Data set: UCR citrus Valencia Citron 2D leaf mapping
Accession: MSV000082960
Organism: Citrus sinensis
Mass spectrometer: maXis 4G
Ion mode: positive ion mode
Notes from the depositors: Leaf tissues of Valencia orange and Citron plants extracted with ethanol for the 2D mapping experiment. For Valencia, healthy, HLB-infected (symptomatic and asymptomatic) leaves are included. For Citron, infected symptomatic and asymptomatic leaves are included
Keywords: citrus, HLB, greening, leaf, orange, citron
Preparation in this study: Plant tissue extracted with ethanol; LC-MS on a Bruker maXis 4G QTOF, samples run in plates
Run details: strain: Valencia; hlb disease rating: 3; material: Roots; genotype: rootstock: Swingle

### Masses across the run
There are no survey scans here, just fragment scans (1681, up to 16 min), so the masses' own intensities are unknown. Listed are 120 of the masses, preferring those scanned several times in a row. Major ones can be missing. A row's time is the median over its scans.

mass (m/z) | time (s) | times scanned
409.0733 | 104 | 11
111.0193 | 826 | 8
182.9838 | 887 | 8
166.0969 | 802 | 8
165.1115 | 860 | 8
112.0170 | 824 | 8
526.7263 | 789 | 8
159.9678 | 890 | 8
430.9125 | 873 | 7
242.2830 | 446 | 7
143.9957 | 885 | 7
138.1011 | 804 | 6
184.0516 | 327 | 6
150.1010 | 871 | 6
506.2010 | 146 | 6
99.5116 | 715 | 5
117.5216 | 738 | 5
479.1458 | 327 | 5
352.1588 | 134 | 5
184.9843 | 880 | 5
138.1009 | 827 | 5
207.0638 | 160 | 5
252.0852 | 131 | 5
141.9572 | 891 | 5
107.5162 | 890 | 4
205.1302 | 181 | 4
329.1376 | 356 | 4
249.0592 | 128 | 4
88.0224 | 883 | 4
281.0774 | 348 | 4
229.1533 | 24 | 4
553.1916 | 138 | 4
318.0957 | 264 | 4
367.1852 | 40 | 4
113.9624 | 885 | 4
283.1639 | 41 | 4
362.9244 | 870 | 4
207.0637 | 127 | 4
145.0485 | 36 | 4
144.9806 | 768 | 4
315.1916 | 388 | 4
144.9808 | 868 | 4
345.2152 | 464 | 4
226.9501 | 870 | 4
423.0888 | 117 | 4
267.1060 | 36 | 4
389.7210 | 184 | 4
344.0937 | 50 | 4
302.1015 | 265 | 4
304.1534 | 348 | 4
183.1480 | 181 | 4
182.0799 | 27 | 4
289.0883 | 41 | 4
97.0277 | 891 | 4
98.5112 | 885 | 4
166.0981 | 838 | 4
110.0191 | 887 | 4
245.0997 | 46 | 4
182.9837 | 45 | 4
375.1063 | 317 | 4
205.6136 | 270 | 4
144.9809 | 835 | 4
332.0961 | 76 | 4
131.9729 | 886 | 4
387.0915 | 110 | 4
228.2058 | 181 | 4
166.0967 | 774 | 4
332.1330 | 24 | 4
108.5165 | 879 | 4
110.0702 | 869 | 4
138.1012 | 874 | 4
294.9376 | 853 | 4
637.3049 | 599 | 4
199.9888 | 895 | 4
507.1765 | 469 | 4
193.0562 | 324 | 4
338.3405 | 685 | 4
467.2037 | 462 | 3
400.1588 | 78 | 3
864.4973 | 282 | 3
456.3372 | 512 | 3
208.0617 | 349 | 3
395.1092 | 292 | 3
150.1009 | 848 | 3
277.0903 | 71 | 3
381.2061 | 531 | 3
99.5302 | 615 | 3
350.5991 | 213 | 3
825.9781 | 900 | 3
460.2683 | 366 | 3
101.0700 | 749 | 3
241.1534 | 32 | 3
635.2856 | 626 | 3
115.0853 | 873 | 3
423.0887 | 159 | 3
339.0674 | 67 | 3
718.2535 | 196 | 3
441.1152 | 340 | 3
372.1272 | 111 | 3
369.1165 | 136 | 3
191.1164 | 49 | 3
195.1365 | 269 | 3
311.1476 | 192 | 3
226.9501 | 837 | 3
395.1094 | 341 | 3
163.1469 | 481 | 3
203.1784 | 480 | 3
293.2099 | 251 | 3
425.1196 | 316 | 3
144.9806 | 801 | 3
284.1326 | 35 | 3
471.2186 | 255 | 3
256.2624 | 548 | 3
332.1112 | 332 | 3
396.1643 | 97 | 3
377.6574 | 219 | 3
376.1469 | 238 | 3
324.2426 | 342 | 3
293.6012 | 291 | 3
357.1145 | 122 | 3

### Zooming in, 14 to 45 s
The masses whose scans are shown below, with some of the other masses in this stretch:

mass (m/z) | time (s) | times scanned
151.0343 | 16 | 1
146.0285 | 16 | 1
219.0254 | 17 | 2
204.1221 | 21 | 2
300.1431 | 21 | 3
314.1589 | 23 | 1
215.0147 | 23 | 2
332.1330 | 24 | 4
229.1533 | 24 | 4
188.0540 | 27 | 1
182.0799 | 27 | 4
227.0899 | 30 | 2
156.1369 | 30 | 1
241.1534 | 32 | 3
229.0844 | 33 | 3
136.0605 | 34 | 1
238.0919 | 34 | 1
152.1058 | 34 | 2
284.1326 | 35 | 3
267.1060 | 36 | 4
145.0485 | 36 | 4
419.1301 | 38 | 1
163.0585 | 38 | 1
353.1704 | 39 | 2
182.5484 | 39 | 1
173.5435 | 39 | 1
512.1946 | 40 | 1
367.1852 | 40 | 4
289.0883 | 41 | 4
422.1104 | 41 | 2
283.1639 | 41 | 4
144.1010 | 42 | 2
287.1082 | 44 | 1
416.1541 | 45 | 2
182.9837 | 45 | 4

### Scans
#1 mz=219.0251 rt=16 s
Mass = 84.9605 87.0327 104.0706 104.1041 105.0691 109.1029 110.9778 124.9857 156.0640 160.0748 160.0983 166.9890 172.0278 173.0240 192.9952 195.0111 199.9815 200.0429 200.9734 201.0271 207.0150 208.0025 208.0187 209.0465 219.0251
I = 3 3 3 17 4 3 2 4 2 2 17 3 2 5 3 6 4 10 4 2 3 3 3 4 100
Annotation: Unassigned.

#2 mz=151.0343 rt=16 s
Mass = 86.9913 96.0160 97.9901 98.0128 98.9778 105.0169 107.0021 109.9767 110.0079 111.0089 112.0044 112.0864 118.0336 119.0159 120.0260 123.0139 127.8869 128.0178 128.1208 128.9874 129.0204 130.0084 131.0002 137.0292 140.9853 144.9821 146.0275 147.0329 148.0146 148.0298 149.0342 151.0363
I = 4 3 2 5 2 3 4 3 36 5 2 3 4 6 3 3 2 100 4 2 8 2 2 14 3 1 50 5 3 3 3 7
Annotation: Probably not a sample metabolite as such: magnesium adduct ion, MgC5H7N2O2+. Estimated probability 0.56.

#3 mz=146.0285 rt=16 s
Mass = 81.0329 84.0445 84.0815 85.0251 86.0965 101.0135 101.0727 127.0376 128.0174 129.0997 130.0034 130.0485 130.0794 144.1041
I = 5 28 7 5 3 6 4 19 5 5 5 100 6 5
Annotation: By mass alone: 84.0445 C4H6NO+.

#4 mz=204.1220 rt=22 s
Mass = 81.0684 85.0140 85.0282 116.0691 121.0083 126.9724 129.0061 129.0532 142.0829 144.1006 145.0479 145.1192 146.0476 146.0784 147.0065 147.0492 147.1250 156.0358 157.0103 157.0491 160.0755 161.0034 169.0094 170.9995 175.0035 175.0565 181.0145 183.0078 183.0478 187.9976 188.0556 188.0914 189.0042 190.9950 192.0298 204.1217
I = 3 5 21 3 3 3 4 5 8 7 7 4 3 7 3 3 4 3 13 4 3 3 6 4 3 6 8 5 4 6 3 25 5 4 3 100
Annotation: Ion formula C9H18NO4+; adduct and structure open. This scan alone may not settle the call.

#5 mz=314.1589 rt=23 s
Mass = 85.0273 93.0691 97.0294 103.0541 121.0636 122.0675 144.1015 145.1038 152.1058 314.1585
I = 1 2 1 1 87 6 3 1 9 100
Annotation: Likely formula C15H23NO6 ([M+H]+, ion C15H24NO6+). Estimated probability 0.99.
Fragment ions: 121.0636 C8H9O+; 152.1058 C9H14NO+; 314.1585 C15H24NO6+ (precursor)
Structure candidates for C15H23NO6 [M+H]+, most likely first: CNCCc1ccc(OC2OC(CO)C(O)C(O)C2O)cc1 (in silico), p=0.23; something else, p=0.77

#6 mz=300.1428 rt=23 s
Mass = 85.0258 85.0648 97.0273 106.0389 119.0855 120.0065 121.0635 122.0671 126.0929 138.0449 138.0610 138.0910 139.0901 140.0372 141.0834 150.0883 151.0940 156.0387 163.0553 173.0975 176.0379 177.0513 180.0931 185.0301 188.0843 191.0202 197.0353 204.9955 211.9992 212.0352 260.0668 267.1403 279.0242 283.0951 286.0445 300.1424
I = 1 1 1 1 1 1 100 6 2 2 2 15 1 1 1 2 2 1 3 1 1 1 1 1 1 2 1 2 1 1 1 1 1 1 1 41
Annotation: Likely formula C14H21NO6 ([M+H]+, ion C14H22NO6+). Estimated probability 0.96.
Fragment ions: 121.0635 C8H9O+; 138.0910 C8H12NO+; 300.1424 C14H22NO6+ (precursor)
Structure candidates for C14H21NO6 [M+H]+, most likely first: NCCc1ccc(OC2OC(CO)C(O)C(O)C2O)cc1 (in silico), p=0.15; something else, p=0.85

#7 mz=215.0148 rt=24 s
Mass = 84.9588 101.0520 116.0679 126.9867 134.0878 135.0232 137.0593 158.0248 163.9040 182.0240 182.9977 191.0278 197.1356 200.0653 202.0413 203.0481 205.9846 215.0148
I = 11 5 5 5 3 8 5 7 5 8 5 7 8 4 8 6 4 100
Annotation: Tentative composition C6H8NaO7+. This ion alone may not settle the call.

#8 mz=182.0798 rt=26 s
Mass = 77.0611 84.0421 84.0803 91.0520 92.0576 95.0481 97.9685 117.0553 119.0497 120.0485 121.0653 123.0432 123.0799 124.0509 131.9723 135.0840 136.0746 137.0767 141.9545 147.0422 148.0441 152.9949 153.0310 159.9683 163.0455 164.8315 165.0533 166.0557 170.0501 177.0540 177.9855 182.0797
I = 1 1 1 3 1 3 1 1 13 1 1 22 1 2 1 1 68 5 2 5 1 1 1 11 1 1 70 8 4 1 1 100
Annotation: Putatively Tyrosine (C9H11NO3, [M+H]+): NC(Cc1ccc(O)cc1)C(=O)O. (Carboxylic acids and derivatives).
Fragment ions: 119.0497 C8H7O+ (CH5NO2 lost); 123.0432 C7H7O2+ (C2H5NO lost); 136.0746 C8H10NO+ (CH2O2 lost); 147.0422 C9H7O2+ (H2O + NH3 lost); 165.0533 C9H9O3+ (NH3 lost); 182.0797 C9H12NO3+ (precursor)

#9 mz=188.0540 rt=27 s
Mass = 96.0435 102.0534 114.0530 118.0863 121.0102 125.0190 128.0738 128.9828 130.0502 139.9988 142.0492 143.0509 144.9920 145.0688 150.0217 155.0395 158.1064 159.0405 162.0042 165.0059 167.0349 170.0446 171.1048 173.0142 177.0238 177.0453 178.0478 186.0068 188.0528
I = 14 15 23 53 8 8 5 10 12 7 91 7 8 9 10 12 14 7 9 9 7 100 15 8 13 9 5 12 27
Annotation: Ion formula C7H10NO5+; adduct and structure open. This scan alone may not settle the call. Estimated probability 0.98.
Fragment ions: 96.0435 C5H6NO+ (C2H4O4 lost); 102.0534 C4H8NO2+ (C3H2O3 lost); 114.0530 C5H8NO2+ (C2H2O3 lost); 130.0502 C5H8NO3+ (C2H2O2 lost); 142.0492 C6H8NO3+ (CH2O2 lost); 170.0446 C7H8NO4+ (H2O lost); 188.0528 C7H10NO5+ (precursor)

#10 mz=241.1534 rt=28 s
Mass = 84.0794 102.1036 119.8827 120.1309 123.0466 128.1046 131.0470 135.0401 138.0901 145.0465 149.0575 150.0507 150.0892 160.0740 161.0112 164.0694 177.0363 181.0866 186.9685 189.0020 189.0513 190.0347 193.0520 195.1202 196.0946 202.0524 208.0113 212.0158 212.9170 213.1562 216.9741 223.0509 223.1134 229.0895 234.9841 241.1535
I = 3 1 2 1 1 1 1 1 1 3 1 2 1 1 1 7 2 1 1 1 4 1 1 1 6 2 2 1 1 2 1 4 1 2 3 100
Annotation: Ion formula C12H21N2O3+; adduct and structure open. This scan alone may not settle the call.

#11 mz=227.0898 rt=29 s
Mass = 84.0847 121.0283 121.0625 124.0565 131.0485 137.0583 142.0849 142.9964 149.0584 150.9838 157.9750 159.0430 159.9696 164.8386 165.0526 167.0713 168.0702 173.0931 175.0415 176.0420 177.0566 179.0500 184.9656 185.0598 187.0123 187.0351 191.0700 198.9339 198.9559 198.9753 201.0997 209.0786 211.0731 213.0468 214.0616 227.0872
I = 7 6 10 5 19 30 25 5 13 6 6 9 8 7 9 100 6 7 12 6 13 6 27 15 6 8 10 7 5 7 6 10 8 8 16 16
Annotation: Ion formula C11H15O5+; adduct and structure open. This scan alone may not settle the call.

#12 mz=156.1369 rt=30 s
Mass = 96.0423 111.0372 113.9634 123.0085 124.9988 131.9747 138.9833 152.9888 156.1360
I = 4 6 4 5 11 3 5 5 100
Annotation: Tentative composition C9H18NO+. This scan alone may not settle the call.

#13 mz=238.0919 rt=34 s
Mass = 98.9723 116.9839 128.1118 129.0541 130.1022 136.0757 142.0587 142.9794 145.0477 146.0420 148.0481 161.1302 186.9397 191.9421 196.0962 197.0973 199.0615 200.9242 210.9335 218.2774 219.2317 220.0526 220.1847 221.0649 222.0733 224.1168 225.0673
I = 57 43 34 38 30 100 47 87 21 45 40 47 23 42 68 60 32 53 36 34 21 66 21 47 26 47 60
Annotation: Tentative composition C8H16NO7+. This scan alone may not settle the call. Some main peaks are unassigned, so the spectrum may be mixed.

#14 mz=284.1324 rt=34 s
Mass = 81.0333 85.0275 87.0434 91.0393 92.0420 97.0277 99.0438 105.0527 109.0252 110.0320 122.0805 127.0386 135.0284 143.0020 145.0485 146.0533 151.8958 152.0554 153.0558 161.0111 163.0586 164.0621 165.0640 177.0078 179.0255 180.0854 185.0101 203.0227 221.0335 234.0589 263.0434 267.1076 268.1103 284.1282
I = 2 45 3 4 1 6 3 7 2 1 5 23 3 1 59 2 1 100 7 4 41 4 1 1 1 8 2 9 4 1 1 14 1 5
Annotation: Ion formula C10H22NO8+; adduct and structure open. Estimated probability 0.99.
Fragment ions: 85.0275 C4H5O2+; 97.0277 C5H5O2+; 105.0527 C4H9O3+; 127.0386 C6H7O3+; 145.0485 C6H9O4+; 152.0554 C4H10NO5+; 163.0586 C6H11O5+; 180.0854 C6H14NO5+; 267.1076 C10H19O8+ (NH3 lost)

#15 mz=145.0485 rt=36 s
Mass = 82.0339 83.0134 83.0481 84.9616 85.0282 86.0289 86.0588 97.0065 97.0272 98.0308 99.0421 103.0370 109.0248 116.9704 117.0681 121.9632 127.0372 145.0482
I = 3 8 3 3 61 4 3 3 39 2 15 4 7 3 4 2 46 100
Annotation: Ion formula C6H9O4+; adduct and structure open. Estimated probability 1.00.
Fragment ions: 83.0134 C4H3O2+ (C2H6O2 lost); 83.0481 C5H7O+ (CH2O3 lost); 85.0282 C4H5O2+ (C2H4O2 lost); 97.0272 C5H5O2+ (CH4O2 lost); 99.0421 C5H7O2+ (CH2O2 lost); 103.0370 C4H7O3+ (C2H2O lost); 127.0372 C6H7O3+ (H2O lost); 145.0482 C6H9O4+ (precursor)

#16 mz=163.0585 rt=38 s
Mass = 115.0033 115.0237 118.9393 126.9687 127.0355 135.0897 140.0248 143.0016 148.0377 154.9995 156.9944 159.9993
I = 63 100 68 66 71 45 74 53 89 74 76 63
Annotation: Tentative composition C6H11O5+. This scan alone may not settle the call.

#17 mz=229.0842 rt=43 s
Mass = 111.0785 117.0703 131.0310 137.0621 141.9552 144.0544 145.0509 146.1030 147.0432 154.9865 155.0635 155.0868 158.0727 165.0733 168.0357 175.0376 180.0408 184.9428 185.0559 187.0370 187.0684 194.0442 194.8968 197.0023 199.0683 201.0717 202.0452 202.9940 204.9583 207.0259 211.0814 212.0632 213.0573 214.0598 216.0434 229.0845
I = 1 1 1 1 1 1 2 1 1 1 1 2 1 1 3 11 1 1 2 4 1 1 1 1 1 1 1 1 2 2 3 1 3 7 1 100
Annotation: Ion formula C14H13O3+; adduct and structure open. This scan alone may not settle the call.

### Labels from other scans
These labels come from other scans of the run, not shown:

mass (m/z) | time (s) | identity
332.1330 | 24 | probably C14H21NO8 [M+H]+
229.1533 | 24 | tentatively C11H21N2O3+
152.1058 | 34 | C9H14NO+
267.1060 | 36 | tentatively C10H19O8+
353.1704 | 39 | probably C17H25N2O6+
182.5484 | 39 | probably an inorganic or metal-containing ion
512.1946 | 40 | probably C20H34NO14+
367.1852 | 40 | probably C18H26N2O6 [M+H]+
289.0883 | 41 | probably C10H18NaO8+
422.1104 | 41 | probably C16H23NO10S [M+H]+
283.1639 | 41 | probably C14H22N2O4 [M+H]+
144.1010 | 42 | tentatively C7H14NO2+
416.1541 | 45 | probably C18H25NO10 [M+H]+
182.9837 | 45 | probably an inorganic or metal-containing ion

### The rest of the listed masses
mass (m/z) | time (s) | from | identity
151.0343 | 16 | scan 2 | probably a magnesium adduct ion
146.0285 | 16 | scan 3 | unknown
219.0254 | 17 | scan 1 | unknown
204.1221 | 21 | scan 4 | probably C9H18NO4+
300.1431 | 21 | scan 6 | probably C14H21NO6 [M+H]+
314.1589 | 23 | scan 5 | probably C15H23NO6 [M+H]+
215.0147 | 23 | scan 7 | tentatively C6H8NaO7+
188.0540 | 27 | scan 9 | probably C7H10NO5+
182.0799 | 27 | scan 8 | putatively Tyrosine, C9H11NO3 [M+H]+
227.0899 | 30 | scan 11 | probably C11H15O5+
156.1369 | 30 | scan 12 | tentatively C9H18NO+
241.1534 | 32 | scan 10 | probably C12H21N2O3+
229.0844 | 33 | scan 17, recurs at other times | probably C14H13O3+ (perhaps background, or a peak's tail)
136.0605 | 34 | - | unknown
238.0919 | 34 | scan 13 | tentatively C8H16NO7+ (the spectrum may be mixed)
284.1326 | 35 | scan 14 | C10H22NO8+
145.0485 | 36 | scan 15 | C6H9O4+
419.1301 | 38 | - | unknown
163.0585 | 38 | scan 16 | tentatively C6H11O5+
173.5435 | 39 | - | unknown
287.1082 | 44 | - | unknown